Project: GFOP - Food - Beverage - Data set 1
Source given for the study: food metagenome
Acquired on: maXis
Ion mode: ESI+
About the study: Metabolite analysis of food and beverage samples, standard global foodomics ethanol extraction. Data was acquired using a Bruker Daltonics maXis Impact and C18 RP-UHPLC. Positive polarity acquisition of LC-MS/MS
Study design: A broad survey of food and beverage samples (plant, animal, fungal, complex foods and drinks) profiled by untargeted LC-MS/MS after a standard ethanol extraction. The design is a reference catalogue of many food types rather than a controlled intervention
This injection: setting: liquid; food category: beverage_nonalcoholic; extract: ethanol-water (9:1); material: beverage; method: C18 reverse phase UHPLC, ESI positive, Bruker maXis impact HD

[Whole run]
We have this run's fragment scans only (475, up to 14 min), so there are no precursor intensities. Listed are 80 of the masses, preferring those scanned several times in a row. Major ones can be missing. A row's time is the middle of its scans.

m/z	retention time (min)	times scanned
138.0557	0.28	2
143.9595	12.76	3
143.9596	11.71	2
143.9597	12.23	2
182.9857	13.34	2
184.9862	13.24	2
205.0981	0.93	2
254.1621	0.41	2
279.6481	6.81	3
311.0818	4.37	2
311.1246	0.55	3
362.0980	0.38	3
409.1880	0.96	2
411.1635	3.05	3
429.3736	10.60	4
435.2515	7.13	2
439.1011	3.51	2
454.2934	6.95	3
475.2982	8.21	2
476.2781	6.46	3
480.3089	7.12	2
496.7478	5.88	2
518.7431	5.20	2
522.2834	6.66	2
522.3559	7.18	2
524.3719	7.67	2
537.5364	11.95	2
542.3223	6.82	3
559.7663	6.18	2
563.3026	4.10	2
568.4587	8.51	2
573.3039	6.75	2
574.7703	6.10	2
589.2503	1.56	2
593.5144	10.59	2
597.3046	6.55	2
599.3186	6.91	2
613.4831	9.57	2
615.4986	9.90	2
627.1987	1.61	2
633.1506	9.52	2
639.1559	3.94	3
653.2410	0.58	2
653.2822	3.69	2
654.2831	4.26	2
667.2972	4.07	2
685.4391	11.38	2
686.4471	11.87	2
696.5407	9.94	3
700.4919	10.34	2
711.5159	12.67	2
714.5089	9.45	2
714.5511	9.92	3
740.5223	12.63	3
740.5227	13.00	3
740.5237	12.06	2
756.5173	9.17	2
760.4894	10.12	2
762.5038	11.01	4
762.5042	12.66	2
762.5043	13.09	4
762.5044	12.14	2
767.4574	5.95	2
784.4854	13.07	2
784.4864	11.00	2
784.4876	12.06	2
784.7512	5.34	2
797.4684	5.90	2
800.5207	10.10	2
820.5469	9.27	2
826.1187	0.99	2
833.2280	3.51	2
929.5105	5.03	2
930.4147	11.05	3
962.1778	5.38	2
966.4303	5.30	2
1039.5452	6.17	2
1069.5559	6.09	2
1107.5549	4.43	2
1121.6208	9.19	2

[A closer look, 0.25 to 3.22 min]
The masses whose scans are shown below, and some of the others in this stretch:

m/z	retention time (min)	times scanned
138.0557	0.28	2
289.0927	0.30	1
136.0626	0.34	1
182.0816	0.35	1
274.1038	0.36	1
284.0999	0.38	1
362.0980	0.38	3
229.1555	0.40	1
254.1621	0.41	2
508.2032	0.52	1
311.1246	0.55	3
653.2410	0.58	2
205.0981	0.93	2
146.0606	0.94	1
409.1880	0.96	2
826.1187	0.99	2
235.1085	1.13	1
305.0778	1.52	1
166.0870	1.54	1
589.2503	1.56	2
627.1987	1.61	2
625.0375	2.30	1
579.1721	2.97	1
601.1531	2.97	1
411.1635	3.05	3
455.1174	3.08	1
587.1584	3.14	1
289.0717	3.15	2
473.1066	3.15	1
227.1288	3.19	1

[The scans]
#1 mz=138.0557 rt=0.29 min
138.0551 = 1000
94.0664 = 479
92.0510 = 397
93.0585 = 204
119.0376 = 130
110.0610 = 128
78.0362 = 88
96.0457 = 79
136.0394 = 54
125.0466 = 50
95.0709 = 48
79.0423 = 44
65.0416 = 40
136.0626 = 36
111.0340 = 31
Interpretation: The ion is C7H8NO2+.
Peaks: 93.0585 C6H7N+•; 94.0664 C6H8N+ (loss of CO2); 96.0457 C5H6NO+ (loss of C2H2O); 110.0610 C6H8NO+ (loss of CO); 119.0376 C7H5NO+•; 138.0551 C7H8NO2+ precursor

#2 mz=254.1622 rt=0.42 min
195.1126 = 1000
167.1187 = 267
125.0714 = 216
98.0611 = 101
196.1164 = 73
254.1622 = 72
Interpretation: Tentatively Verpacamide A, NC(N)=NCCCC1NC(=O)C2CCCN2C1=O or a related isomer (C11H19N5O2, [M+H]+).
Peaks: 98.0611 C5H8NO+ (loss of C6H12N4O); 125.0714 C6H9N2O+ (loss of C5H11N3O); 167.1187 C9H15N2O+ (loss of C2H5N3O); 195.1126 C8H13N5O+•; 254.1622 C11H20N5O2+ precursor

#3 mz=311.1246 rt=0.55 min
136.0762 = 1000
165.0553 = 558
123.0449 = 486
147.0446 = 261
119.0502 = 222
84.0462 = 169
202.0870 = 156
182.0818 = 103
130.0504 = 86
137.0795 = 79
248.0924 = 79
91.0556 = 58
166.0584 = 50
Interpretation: C14H18N2O6, seen as [M+H]+. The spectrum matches Glutamyltyrosine, NC(CCC(=O)NC(Cc1ccc(O)cc1)C(=O)O)C(=O)O (MSI level 2).
Peaks: 91.0556 C7H7+ benzyl/tropylium; 119.0502 C8H7O+ (loss of C6H12N2O5); 123.0449 C7H7O2+ (loss of C7H12N2O4); 130.0504 C5H8NO3+ (loss of C9H11NO3); 136.0762 C8H10NO+ tyrosine immonium; 147.0446 C9H7O2+ (loss of C5H12N2O4); 165.0553 C9H9O3+ (loss of C5H10N2O3); 182.0818 C9H12NO3+ (loss of C5H7NO3); 202.0870 C12H12NO2+ (loss of C2H7NO4); 248.0924 C13H14NO4+ (loss of CH5NO2)

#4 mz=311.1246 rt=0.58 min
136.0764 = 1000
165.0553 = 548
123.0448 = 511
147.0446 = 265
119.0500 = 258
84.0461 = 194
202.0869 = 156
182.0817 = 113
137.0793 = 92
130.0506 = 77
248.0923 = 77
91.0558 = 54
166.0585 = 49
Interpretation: Glutamyltyrosine, C14H18N2O6, [M+H]+, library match (level 2). SMILES NC(CCC(=O)NC(Cc1ccc(O)cc1)C(=O)O)C(=O)O.
Peaks: 119.0500 C8H7O+ (loss of C6H12N2O5); 123.0448 C7H7O2+ (loss of C7H12N2O4); 130.0506 C5H8NO3+ (loss of C9H11NO3); 136.0764 C8H10NO+ tyrosine immonium; 147.0446 C9H7O2+ (loss of C5H12N2O4); 165.0553 C9H9O3+ (loss of C5H10N2O3); 182.0817 C9H12NO3+ (loss of C5H7NO3); 202.0869 C12H12NO2+ (loss of C2H7NO4); 248.0923 C13H14NO4+ (loss of CH5NO2)

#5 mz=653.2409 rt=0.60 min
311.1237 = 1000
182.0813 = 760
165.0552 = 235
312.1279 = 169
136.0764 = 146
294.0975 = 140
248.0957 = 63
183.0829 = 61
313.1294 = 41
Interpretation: Fragments with one fitting formula: 136.0764 C8H10NO+. Candidate ion formulas, none certain: C26H41N2O17+, score 0.27. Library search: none.

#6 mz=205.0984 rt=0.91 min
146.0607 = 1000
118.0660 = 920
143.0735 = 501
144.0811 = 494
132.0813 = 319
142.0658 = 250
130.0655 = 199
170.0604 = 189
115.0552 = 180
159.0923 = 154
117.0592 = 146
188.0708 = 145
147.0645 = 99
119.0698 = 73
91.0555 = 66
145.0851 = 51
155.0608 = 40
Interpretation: [M+H]+ of Tryptophan (C11H12N2O2); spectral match. NC(Cc1c[nH]c2ccccc12)C(=O)O.
Peaks: 91.0555 C7H7+ (loss of C4H6N2O2); 115.0552 C9H7+ (loss of C2H6N2O2); 118.0660 C8H8N+ (loss of C3H5NO2); 130.0655 C9H8N+ indolylmethyl (quinolinium); 132.0813 C9H10N+ (loss of C2H3NO2); 142.0658 C10H8N+ (loss of CH5NO2); 143.0735 C10H9N+•; 144.0811 C10H10N+ (loss of CH3NO2); 146.0607 C9H8NO+ (loss of C2H5NO); 159.0923 C10H11N2+ tryptophan immonium; 170.0604 C11H8NO+ (loss of H2O + NH3); 188.0708 C11H10NO2+ (loss of NH3)

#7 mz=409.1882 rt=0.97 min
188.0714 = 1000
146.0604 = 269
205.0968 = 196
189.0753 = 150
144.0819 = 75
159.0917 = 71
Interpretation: Appears at about the same time as scan 6, and the two masses fit one molecule, C11H12N2O2, as [M+H]+ there and [2M+H]+ here. So this ion is probably C22H25N4O4+.
Peaks: 144.0819 C10H10N+; 146.0604 C9H8NO+; 159.0917 C10H11N2+; 188.0714 C11H10NO2+

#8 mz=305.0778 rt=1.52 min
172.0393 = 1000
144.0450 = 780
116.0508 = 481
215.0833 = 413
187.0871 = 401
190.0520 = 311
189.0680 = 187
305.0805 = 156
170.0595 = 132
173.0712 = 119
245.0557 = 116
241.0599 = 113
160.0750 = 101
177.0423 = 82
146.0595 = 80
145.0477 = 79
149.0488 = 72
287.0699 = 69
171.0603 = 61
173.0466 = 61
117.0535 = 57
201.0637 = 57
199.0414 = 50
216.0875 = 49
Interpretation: Tentatively 2-(2-oxo-1,2-dihydroquinoline-4-carboxamido)succinic acid, O=C(O)CC(NC(=O)c1cc(O)nc2ccccc12)C(=O)O or a related isomer (C14H12N2O6, [M+H]+). Class: Carboxylic acids and derivatives.
Chance of each structure for C14H12N2O6 [M+H]+: 2-(2-oxo-1,2-dihydroquinoline-4-carboxamido)succinic acid, O=C(O)CC(NC(=O)c1cc(O)nc2ccccc12)C(=O)O (26%); other (74%)
Peaks: 116.0508 C8H6N+ (loss of C6H7NO6); 144.0450 C9H6NO+ (loss of C5H7NO5); 172.0393 C10H6NO2+ (loss of C4H7NO4); 173.0712 C10H9N2O+ (loss of C4H4O5); 187.0871 C11H11N2O+ (loss of C3H2O5); 215.0833 C12H11N2O2+ (loss of C2H2O4); 241.0599 C10H11NO6+•; 245.0557 C12H9N2O4+ (loss of C2H4O2); 305.0805 C14H13N2O6+ precursor

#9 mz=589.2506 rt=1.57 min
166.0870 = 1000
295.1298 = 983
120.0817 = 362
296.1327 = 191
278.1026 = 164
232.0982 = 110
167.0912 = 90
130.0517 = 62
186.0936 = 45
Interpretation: The ion is C28H37N4O10+.
Peaks: 120.0817 C8H10N+; 166.0870 C9H12NO2+; 232.0982 C13H14NO3+; 295.1298 C14H19N2O5+

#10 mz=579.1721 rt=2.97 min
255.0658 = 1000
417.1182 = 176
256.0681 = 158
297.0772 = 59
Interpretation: C27H31O14+; most likely C27H30O14 as [M+H]+. No structure assigned.
Peaks: 255.0658 C15H11O4+; 297.0772 C17H13O5+; 417.1182 C21H21O9+ (loss of C6H10O5)

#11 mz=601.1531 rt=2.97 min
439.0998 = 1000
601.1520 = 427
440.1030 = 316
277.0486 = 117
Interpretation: Appears at about the same time as scan 10, and together they fit one molecule, C27H30O14, as [M+H]+ there and [M+Na]+ here. That would make the ion C27H30NaO14+.
Peaks: 277.0486 C15H10NaO4+; 439.0998 C21H20NaO9+ (loss of C6H10O5); 601.1520 C27H30NaO14+ precursor

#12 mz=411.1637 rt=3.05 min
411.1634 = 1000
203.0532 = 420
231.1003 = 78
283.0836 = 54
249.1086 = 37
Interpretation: C18H28NaO9+; most likely C18H28O9 as [M+Na]+. No structure assigned.
Chance of each structure for C18H28O9 [M+Na]+: beta-Glucopyranosyl-11-hydroxyjasmonic acid, CC(C=CCC1C(=O)CCC1CC(=O)O)OC1OC(CO)C(O)C(O)C1O (10%); CC=CC(CC1C(=O)CCC1CC(=O)O)OC1OC(CO)C(O)C(O)C1O (8%); other (82%)
Peaks: 203.0532 C6H12NaO6+; 231.1003 C12H16NaO3+ (loss of C6H12O6); 283.0836 C13H15O7+; 411.1634 C18H28NaO9+ precursor

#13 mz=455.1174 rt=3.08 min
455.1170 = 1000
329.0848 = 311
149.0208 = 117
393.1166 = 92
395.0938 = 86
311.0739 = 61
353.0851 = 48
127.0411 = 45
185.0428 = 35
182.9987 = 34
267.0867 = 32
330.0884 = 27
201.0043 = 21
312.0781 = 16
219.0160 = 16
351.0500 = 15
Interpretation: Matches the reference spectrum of Licoagroside B. Formula C18H24O12, ion [M+Na]+, structure OC1C(Oc2c(C)occc2=O)OC(COC(=O)CC(C)(O)CC(=O)O)C(O)C1O. No standard was run, so an isomer is possible.
Peaks: 149.0208 C6H6NaO3+; 185.0428 C6H10NaO5+; 311.0739 C12H16NaO8+ (loss of C6H8O4); 329.0848 C12H18NaO9+ (loss of C6H6O3); 353.0851 C14H18NaO9+ (loss of C4H6O3); 393.1166 C17H22NaO9+ (loss of CH2O3); 455.1170 C18H24NaO12+ precursor

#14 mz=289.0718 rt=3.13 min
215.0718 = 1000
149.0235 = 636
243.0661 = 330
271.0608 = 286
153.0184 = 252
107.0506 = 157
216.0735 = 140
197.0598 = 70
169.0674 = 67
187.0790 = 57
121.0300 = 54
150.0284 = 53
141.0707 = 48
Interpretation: Tentative: Dihydrokaempferol (C15H12O6, [M+H]+), O=C1c2c(O)cc(O)cc2OC(c2ccc(O)cc2)C1O, or a close isomer. The isomer Maesopsin (O=C1c2c(O)cc(O)cc2OC1(O)Cc1ccc(O)cc1) fits about as well.
Peaks: 107.0506 C7H7O+ (loss of C8H6O5); 149.0235 C8H5O3+ (loss of C7H8O3); 153.0184 C7H5O4+ (loss of C8H8O2); 197.0598 C13H9O2+ (loss of C2H4O4); 215.0718 C13H11O3+ (loss of C2H2O3); 243.0661 C14H11O4+ (loss of CH2O2); 271.0608 C15H11O5+ (loss of H2O)

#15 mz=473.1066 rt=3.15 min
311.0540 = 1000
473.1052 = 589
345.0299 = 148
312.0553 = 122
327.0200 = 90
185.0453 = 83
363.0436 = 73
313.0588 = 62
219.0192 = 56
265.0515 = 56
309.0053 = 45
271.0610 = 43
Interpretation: C21H22NaO11+; most likely C21H22O11 as [M+Na]+. No structure assigned.
Peaks: 185.0453 C8H9O5+; 265.0515 C16H9O4+; 271.0610 C15H11O5+; 311.0540 C15H12NaO6+ (loss of C6H10O5); 473.1052 C21H22NaO11+ precursor

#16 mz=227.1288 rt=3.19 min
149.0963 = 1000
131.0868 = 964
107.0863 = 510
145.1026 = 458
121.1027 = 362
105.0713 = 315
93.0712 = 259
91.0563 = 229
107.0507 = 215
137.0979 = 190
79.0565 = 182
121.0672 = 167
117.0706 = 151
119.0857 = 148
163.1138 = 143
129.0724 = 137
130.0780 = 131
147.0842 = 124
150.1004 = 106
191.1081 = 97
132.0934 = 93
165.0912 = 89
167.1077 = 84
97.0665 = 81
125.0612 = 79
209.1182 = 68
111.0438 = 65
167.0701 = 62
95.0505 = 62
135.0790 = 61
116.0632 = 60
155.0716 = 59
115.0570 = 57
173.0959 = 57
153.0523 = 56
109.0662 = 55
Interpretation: Neutral formula C12H18O4 ([M+H]+); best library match 12-hydroxyjasmonic acid, SMILES O=C(O)CC1CCC(=O)C1CC=CCCO.
Peaks: 93.0712 C7H9+ (loss of C5H10O4); 95.0505 C6H7O+ (loss of C6H12O3); 105.0713 C8H9+ (loss of C4H10O4); 107.0507 C7H7O+ (loss of C5H12O3); 107.0863 C8H11+ (loss of C4H8O4); 109.0662 C7H9O+ (loss of C5H10O3); 111.0438 C6H7O2+ (loss of C6H12O2); 117.0706 C9H9+; 119.0857 C9H11+ (loss of C3H8O4); 121.1027 C9H13+ (loss of C3H6O4); 125.0612 C7H9O2+ (loss of C5H10O2); 130.0780 C10H10+•; 131.0868 C10H11+; 145.1026 C11H13+; 149.0963 C10H13O+ (loss of C2H6O3); 155.0716 C8H11O3+ (loss of C4H8O); 165.0912 C10H13O2+ (loss of C2H6O2); 167.0701 C9H11O3+ (loss of C3H8O); 167.1077 C10H15O2+ (loss of C2H4O2); 191.1081 C12H15O2+ (loss of 2 H2O); 209.1182 C12H17O3+ (loss of H2O)

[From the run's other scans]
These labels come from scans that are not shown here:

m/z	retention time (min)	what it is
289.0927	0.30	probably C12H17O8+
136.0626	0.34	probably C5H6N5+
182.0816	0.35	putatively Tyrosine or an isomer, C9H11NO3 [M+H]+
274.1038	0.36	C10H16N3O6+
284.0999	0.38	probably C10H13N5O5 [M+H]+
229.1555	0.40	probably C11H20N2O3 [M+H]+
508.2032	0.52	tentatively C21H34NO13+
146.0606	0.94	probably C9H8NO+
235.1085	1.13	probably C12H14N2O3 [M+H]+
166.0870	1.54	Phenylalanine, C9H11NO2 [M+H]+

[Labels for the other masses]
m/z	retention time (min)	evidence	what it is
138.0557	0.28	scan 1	C7H8NO2+
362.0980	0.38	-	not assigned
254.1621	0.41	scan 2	tentatively Verpacamide A or an isomer, C11H19N5O2 [M+H]+
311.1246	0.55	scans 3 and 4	putatively Glutamyltyrosine, C14H18N2O6 [M+H]+
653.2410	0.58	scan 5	not assigned
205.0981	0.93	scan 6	putatively Tryptophan, C11H12N2O2 [M+H]+
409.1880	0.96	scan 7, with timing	probably [2M+H]+ of the molecule that gives 205.0981 (putatively Tryptophan)
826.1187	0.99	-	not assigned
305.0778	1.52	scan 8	tentatively 2-(2-oxo-1,2-dihydroquinoline-4-carboxamido)succinic acid or an isomer, C14H12N2O6 [M+H]+
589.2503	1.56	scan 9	C28H37N4O10+
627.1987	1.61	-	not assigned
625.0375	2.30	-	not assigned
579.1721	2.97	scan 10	probably C27H30O14 [M+H]+
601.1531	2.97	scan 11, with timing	probably [M+Na]+ of the molecule that gives 579.1721 (C27H30O14)
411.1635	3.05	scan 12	probably C18H28O9 [M+Na]+
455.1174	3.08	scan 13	putatively Licoagroside B or an isomer, C18H24O12 [M+Na]+
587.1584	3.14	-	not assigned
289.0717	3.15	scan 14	tentatively Dihydrokaempferol or an isomer, C15H12O6 [M+H]+
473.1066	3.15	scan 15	probably C21H22O11 [M+Na]+
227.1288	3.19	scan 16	putatively 12-hydroxyjasmonic acid, C12H18O4 [M+H]+

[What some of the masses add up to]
- At 0.93 min, 2 masses probably come from one molecule, putatively Tryptophan (C11H12N2O2): 205.0981 [M+H]+ and 409.1880 [2M+H]+.
- At 2.97 min, 2 masses probably come from one molecule, C27H30O14: 579.1721 [M+H]+ and 601.1531 [M+Na]+.